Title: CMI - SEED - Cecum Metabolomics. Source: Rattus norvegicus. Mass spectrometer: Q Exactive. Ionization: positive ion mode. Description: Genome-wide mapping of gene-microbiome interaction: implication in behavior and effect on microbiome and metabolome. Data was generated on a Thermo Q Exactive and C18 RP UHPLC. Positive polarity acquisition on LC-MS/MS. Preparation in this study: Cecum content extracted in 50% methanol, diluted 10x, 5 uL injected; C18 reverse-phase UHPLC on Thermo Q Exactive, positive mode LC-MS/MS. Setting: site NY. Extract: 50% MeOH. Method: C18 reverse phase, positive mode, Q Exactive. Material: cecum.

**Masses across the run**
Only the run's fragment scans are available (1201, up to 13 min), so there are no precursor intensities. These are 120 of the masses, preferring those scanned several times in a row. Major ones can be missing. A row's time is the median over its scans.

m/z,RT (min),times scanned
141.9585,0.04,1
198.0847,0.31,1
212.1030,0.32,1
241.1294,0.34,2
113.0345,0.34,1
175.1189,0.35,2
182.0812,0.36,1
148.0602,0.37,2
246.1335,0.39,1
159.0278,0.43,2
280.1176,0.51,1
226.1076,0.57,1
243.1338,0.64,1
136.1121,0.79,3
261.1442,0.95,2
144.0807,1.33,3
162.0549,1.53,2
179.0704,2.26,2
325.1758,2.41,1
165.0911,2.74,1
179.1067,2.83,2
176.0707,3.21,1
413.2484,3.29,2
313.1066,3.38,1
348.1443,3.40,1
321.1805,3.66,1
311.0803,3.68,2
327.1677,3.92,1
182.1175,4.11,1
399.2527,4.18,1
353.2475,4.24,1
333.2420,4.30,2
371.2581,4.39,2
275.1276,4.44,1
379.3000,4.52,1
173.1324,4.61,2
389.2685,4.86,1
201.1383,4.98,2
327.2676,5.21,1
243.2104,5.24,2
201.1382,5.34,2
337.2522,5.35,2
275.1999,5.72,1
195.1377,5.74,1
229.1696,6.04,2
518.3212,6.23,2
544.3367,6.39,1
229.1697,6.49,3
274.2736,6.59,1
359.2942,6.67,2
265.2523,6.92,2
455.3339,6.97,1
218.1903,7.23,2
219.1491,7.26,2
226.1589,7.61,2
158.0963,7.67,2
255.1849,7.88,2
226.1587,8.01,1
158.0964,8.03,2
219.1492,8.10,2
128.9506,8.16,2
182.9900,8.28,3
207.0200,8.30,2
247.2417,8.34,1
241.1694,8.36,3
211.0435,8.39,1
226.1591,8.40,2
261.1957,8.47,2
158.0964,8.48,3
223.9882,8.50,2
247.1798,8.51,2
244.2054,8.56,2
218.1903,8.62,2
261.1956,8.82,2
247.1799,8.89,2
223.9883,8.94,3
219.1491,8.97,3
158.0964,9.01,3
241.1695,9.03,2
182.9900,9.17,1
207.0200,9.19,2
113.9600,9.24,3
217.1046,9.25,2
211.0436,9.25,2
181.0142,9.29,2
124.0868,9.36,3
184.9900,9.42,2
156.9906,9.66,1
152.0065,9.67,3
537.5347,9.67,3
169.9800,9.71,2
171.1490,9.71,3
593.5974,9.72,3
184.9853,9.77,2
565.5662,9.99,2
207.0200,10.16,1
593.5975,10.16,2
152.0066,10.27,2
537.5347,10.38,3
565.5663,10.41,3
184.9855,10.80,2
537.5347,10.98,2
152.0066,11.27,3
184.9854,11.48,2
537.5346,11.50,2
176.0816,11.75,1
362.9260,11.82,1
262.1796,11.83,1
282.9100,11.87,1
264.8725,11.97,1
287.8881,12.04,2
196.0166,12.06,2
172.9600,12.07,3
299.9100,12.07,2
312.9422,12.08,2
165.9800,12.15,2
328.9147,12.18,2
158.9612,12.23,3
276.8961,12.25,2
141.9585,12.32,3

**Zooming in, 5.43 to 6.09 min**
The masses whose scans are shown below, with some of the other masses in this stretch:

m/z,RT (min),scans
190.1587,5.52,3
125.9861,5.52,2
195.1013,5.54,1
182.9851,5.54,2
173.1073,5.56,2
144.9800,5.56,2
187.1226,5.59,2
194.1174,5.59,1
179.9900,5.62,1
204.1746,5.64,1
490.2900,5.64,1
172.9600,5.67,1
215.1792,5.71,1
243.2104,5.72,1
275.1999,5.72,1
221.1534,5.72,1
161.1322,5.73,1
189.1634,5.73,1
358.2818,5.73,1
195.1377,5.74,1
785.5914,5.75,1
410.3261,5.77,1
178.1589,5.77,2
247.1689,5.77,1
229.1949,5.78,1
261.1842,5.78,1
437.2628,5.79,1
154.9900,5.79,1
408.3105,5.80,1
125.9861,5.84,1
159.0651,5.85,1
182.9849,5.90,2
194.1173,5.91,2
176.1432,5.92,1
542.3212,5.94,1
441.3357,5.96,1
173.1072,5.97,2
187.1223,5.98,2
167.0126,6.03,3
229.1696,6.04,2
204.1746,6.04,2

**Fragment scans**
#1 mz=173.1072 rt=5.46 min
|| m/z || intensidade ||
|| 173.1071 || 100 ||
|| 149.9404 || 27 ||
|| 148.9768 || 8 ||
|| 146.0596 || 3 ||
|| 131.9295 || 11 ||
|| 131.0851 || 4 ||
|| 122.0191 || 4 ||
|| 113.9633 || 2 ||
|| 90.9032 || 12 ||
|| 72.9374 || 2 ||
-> Likely inorganic or metal-containing ion. Estimated probability 0.80.

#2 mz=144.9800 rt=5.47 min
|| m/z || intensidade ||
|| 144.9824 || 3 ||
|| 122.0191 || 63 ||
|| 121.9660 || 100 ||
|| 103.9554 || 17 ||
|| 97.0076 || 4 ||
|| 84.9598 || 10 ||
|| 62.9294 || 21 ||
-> Likely inorganic or metal-containing ion. Estimated probability 0.80.

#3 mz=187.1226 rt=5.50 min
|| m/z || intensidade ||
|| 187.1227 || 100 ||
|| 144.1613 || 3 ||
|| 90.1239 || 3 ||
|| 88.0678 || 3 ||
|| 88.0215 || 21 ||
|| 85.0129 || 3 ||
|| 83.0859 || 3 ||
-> The ion is C12H15N2+. A better scan would help confirm this.

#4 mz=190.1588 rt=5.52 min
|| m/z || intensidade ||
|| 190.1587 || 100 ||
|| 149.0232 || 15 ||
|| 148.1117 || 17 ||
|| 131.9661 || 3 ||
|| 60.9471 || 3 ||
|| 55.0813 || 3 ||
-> Likely formula C13H19N ([M+H]+, ion C13H20N+).

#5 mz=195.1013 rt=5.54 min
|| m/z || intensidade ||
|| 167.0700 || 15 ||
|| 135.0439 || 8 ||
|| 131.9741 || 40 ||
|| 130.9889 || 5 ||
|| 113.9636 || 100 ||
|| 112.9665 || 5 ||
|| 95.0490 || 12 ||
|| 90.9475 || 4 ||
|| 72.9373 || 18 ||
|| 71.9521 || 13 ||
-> Likely formula C11H14O3 ([M+H]+, ion C11H15O3+). Much of the strong signal is not assigned to this ion.

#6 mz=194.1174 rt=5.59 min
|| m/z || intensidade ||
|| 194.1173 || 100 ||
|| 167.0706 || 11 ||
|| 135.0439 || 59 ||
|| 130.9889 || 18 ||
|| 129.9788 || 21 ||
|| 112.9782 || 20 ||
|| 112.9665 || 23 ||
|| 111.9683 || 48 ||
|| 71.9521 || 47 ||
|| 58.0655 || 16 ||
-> Likely formula C11H16NO2 ([M]+, ion C11H16NO2+). Much of the strong signal is not assigned to this ion.

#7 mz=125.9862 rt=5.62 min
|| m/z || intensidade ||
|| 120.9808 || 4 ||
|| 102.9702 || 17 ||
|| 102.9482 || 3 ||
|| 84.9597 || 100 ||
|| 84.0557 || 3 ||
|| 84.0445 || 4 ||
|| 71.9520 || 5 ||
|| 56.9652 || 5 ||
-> Probably not a sample metabolite as such: calcium adduct ion, CaC3H4NO2+. Estimated probability 0.65.

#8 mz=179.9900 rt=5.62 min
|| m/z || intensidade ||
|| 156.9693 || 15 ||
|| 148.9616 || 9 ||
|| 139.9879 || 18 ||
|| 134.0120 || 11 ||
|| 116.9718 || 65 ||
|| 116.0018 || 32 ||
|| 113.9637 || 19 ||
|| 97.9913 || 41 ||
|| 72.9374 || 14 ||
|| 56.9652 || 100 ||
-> Likely inorganic or metal-containing ion. Estimated probability 0.80.

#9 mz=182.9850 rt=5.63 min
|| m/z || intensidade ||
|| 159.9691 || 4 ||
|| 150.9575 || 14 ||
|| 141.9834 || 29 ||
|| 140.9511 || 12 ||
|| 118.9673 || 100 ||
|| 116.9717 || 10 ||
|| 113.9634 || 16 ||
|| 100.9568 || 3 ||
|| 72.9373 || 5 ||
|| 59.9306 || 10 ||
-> Likely inorganic or metal-containing ion. Estimated probability 0.80.

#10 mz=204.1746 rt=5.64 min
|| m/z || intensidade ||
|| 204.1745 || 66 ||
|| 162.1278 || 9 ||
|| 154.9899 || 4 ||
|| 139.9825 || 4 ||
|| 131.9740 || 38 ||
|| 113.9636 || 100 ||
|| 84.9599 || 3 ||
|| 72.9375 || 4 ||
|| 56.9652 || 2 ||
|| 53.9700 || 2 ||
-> Tentative composition C14H22N+. Another ion of the same compound would help confirm this. Much of the strong signal is not assigned to this ion.

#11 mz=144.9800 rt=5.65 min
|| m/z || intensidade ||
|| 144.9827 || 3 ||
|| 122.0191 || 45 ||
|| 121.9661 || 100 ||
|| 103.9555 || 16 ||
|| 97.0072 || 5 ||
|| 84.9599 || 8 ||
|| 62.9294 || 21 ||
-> Likely inorganic or metal-containing ion. Estimated probability 0.80.

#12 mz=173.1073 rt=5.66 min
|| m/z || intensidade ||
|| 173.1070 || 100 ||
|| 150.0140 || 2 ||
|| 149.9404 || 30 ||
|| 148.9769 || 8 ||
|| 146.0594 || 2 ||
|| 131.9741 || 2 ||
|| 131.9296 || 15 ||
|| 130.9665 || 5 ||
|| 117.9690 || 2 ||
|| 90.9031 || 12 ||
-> Likely inorganic or metal-containing ion. Estimated probability 0.80.

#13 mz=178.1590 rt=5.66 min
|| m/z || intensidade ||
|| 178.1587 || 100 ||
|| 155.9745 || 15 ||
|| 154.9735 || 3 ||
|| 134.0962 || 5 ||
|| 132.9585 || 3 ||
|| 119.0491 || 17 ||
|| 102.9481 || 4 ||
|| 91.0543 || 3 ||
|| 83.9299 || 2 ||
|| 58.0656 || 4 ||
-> Tentative composition C12H20N+.

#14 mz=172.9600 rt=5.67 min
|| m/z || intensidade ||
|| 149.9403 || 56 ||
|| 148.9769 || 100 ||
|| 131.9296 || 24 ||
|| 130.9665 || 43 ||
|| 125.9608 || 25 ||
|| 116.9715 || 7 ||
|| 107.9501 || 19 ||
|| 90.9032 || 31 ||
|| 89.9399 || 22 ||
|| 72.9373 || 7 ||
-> Likely inorganic or metal-containing ion. Estimated probability 0.80.

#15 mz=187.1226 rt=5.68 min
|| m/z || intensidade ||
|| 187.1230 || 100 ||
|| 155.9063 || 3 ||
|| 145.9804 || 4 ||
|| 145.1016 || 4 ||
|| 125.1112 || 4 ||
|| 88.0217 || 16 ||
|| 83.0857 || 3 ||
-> Tentative composition C12H15N2+. A better scan would help confirm this.

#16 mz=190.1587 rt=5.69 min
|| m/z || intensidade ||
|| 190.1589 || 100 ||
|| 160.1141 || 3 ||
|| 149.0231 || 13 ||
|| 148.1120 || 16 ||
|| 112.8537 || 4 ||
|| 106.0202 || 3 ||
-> Likely formula C13H19N ([M+H]+, ion C13H20N+).

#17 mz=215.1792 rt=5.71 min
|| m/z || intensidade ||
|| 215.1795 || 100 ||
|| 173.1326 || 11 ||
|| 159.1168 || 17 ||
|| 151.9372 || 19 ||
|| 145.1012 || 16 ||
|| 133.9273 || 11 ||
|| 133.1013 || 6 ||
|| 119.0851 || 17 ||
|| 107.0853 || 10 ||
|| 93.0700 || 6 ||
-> The ion is C16H23+. Estimated probability 1.00.
Fragment ions:
- 93.0700 C7H9+ (loss of C9H14)
- 107.0853 C8H11+ (loss of C8H12)
- 119.0851 C9H11+ (loss of C7H12)
- 133.1013 C10H13+ (loss of C6H10)
- 145.1012 C11H13+ (loss of C5H10)
- 159.1168 C12H15+ (loss of C4H8)
- 173.1326 C13H17+ (loss of C3H6)
- 215.1795 C16H23+ precursor

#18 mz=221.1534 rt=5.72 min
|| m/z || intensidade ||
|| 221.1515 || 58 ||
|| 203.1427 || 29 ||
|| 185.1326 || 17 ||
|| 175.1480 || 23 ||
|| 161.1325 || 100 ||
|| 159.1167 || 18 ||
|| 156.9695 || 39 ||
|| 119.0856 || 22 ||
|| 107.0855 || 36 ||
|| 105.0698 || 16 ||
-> Mass differences fit H2O to 203.1427, 2 H2O to 185.1326, CH2O2 to 175.1480, C2H4O2 to 161.1325. Small ions: 161.1325 C12H17+, 159.1167 C12H15+, 119.0856 C9H11+, 107.0855 C8H11+, 105.0698 C8H9+.

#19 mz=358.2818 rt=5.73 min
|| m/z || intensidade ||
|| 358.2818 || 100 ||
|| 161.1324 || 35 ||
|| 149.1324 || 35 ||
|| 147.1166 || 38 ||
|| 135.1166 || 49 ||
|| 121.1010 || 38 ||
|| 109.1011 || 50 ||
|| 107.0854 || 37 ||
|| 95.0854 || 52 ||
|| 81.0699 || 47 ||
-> Small ions: 161.1324 C12H17+, 149.1324 C11H17+, 147.1166 C11H15+, 135.1166 C10H15+, 121.1010 C9H13+, 109.1011 C8H13+, 107.0854 C8H11+, 95.0854 C7H11+, 81.0699 C6H9+.

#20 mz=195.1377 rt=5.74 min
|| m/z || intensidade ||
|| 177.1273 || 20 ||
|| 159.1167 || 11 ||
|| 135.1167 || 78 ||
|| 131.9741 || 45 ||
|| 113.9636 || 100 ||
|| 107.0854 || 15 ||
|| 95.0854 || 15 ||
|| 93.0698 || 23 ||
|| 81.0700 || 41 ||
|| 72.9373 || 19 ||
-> Likely formula C12H18O2 ([M+H]+, ion C12H19O2+). Estimated probability 0.96.
Fragment ions:
- 81.0700 C6H9+ (loss of C6H10O2)
- 93.0698 C7H9+ (loss of C5H10O2)
- 95.0854 C7H11+ (loss of C5H8O2)
- 107.0854 C8H11+ (loss of C4H8O2)
- 135.1167 C10H15+ (loss of C2H4O2)
- 159.1167 C12H15+ (loss of 2 H2O)
- 177.1273 C12H17O+ (loss of H2O)

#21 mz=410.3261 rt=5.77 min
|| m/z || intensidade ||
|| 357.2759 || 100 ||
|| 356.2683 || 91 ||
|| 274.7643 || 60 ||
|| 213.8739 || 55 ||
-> Tentative composition C24H44NO4+.

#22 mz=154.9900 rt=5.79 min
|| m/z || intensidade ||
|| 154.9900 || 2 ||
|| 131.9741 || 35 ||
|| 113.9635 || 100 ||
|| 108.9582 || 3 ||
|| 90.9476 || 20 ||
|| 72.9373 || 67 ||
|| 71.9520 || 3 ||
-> Likely inorganic or metal-containing ion. Estimated probability 0.80.

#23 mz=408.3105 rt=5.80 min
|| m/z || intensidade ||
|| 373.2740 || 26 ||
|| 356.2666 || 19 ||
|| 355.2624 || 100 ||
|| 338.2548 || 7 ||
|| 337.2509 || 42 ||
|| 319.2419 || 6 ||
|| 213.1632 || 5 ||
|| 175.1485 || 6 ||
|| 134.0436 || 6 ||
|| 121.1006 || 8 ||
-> Likely formula C24H38O4 ([M+NH4]+, ion C24H42NO4+). Estimated probability 0.93.
Ranked candidates for C24H38O4 [M+NH4]+:
- 12alpha-hydroxy-3-oxo-5beta-cholan-24-oate, CC(CCC(=O)O)C1CCC2C3CCC4CC(=O)CCC4(C)C3CC(O)C12C: 0.28
- 7alpha-hydroxy-3-oxo-5beta-cholan-24-oate, CC(CCC(=O)O)C1CCC2C3C(O)CC4CC(=O)CCC4(C)C3CCC12C: 0.21
- CC(CCC(=O)O)C1CCC2C3CC(=O)C4CC(O)CCC4(C)C3CCC12C: 0.03
- something else: 0.48
Fragment ions:
- 121.1006 C9H13+
- 175.1485 C13H19+
- 213.1632 C16H21+
- 319.2419 C24H31+
- 355.2624 C24H35O2+ (loss of 2 H2O + NH3)
- 373.2740 C24H37O3+ (loss of H2O + NH3)

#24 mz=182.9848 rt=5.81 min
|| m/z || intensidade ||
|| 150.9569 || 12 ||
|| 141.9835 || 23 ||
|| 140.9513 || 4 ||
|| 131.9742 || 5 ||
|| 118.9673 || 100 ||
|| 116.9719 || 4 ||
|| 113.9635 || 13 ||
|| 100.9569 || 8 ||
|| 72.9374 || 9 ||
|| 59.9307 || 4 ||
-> Likely inorganic or metal-containing ion. Estimated probability 0.80.

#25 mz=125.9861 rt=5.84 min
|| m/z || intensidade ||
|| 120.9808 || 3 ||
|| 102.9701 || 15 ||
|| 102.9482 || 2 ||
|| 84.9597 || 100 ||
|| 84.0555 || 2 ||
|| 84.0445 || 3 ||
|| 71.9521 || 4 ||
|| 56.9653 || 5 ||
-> Probably not a sample metabolite as such: calcium adduct ion, CaC3H4NO2+. Estimated probability 0.65.

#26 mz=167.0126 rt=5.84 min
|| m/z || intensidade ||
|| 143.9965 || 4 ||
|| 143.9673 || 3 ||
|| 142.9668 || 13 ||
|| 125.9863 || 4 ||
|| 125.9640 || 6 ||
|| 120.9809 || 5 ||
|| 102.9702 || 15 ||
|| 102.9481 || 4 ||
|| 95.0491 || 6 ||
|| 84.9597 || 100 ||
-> Likely inorganic or metal-containing ion. Estimated probability 0.80.

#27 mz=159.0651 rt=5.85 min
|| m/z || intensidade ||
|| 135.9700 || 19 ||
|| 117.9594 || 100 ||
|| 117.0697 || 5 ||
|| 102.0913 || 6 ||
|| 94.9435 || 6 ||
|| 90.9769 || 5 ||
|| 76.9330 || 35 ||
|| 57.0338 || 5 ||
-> Likely inorganic or metal-containing ion. Estimated probability 0.80.

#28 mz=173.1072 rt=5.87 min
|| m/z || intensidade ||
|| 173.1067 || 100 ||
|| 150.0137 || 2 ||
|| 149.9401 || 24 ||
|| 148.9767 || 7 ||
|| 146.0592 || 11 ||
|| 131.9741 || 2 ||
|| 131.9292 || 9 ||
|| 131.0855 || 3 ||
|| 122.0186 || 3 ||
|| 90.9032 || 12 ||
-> Likely inorganic or metal-containing ion. Estimated probability 0.80.

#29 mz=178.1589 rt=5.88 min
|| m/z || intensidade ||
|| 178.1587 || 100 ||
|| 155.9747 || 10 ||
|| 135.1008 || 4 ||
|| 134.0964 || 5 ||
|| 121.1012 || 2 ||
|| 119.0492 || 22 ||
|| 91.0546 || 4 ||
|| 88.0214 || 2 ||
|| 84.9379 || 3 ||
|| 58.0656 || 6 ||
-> Tentative composition C12H20N+.

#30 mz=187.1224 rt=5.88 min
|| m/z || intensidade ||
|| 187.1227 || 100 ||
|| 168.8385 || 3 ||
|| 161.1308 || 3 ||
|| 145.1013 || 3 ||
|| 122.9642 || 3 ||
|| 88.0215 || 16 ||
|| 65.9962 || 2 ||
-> Tentative composition C12H15N2+. A better scan would help confirm this.

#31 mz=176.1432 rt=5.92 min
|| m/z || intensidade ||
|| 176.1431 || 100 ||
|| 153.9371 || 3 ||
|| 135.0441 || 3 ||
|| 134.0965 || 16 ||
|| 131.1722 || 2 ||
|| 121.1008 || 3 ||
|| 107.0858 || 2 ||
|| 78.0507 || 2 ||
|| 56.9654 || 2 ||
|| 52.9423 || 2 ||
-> The ion is C12H18N+. A better scan would help confirm this. Estimated probability 0.97.
Fragment ions:
- 107.0858 C8H11+ (loss of C4H7N)
- 121.1008 C9H13+ (loss of C3H5N)
- 134.0965 C9H12N+ (loss of C3H6)
- 176.1431 C12H18N+ precursor

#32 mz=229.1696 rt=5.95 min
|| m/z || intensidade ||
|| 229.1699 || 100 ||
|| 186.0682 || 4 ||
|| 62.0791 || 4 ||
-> The ion is C15H21N2+. A better scan would help confirm this.

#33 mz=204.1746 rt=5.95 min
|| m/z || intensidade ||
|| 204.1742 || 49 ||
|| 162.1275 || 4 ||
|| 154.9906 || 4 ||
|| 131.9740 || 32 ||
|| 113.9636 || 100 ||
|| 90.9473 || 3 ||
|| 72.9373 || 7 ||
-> Tentative composition C14H22N+. Another ion of the same compound would help confirm this. Much of the strong signal is not assigned to this ion.

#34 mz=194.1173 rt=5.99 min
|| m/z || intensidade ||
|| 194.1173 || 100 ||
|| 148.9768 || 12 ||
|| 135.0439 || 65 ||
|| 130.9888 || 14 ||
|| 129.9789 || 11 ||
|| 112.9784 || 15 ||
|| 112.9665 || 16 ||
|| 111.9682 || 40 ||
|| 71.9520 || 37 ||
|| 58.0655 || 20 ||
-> Likely formula C11H16NO2 ([M]+, ion C11H16NO2+).

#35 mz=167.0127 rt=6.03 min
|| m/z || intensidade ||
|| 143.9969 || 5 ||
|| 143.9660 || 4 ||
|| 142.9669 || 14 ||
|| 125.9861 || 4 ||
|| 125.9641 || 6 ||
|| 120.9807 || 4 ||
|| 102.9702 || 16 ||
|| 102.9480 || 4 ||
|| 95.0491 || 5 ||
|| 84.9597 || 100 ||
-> Likely inorganic or metal-containing ion. Estimated probability 0.80.

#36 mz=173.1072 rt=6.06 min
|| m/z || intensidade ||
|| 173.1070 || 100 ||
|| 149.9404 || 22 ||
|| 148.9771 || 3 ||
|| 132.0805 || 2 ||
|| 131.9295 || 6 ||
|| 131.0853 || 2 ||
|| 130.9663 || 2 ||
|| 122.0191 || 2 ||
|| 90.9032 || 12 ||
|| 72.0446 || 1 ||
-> Likely inorganic or metal-containing ion. Estimated probability 0.80.

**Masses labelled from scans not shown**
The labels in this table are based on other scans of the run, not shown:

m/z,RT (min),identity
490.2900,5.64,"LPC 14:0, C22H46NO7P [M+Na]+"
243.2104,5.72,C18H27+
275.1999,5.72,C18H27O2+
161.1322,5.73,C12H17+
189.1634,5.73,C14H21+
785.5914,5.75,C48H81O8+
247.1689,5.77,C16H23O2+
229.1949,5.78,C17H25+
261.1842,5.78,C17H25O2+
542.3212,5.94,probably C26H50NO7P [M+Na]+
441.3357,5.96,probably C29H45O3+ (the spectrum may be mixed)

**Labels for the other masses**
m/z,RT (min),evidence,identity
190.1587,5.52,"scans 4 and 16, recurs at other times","probably C13H19N [M+H]+ (perhaps background, or a peak's tail)"
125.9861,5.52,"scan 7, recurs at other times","probably a calcium adduct ion (perhaps background, or a peak's tail)"
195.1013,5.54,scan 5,probably C11H14O3 [M+H]+ (the spectrum may be mixed)
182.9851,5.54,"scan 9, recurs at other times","probably an inorganic or metal-containing ion (perhaps background, or a peak's tail)"
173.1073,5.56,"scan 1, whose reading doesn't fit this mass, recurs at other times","unknown (perhaps background, or a peak's tail)"
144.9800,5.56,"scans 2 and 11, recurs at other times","probably an inorganic or metal-containing ion (perhaps background, or a peak's tail)"
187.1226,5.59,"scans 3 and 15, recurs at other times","probably C12H15N2+ (perhaps background, or a peak's tail)"
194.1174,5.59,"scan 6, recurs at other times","probably C11H16NO2 [M]+ (the spectrum may be mixed) (perhaps background, or a peak's tail)"
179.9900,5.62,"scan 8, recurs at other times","probably an inorganic or metal-containing ion (perhaps background, or a peak's tail)"
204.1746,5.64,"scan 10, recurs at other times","tentatively C14H22N+ (the spectrum may be mixed) (perhaps background, or a peak's tail)"
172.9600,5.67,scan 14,probably an inorganic or metal-containing ion
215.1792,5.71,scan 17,C16H23+
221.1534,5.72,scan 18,unknown
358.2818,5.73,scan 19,unknown
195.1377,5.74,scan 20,probably C12H18O2 [M+H]+
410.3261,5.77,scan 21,tentatively C24H44NO4+
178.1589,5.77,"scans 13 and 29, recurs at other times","tentatively C12H20N+ (perhaps background, or a peak's tail)"
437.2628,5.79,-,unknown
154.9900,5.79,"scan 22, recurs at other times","probably an inorganic or metal-containing ion (perhaps background, or a peak's tail)"
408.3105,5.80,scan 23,probably C24H38O4 [M+NH4]+
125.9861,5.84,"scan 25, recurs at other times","probably a calcium adduct ion (perhaps background, or a peak's tail)"
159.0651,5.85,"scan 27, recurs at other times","probably an inorganic or metal-containing ion (perhaps background, or a peak's tail)"
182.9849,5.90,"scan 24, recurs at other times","probably an inorganic or metal-containing ion (perhaps background, or a peak's tail)"
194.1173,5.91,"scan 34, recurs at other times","probably C11H16NO2 [M]+ (perhaps background, or a peak's tail)"
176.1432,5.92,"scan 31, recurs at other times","probably C12H18N+ (perhaps background, or a peak's tail)"
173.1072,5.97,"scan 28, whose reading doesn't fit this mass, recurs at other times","unknown (perhaps background, or a peak's tail)"
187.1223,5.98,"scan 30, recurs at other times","tentatively C12H15N2+ (perhaps background, or a peak's tail)"
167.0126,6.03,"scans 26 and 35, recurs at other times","probably an inorganic or metal-containing ion (perhaps background, or a peak's tail)"
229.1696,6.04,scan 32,probably C15H21N2+
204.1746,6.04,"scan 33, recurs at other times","tentatively C14H22N+ (the spectrum may be mixed) (perhaps background, or a peak's tail)"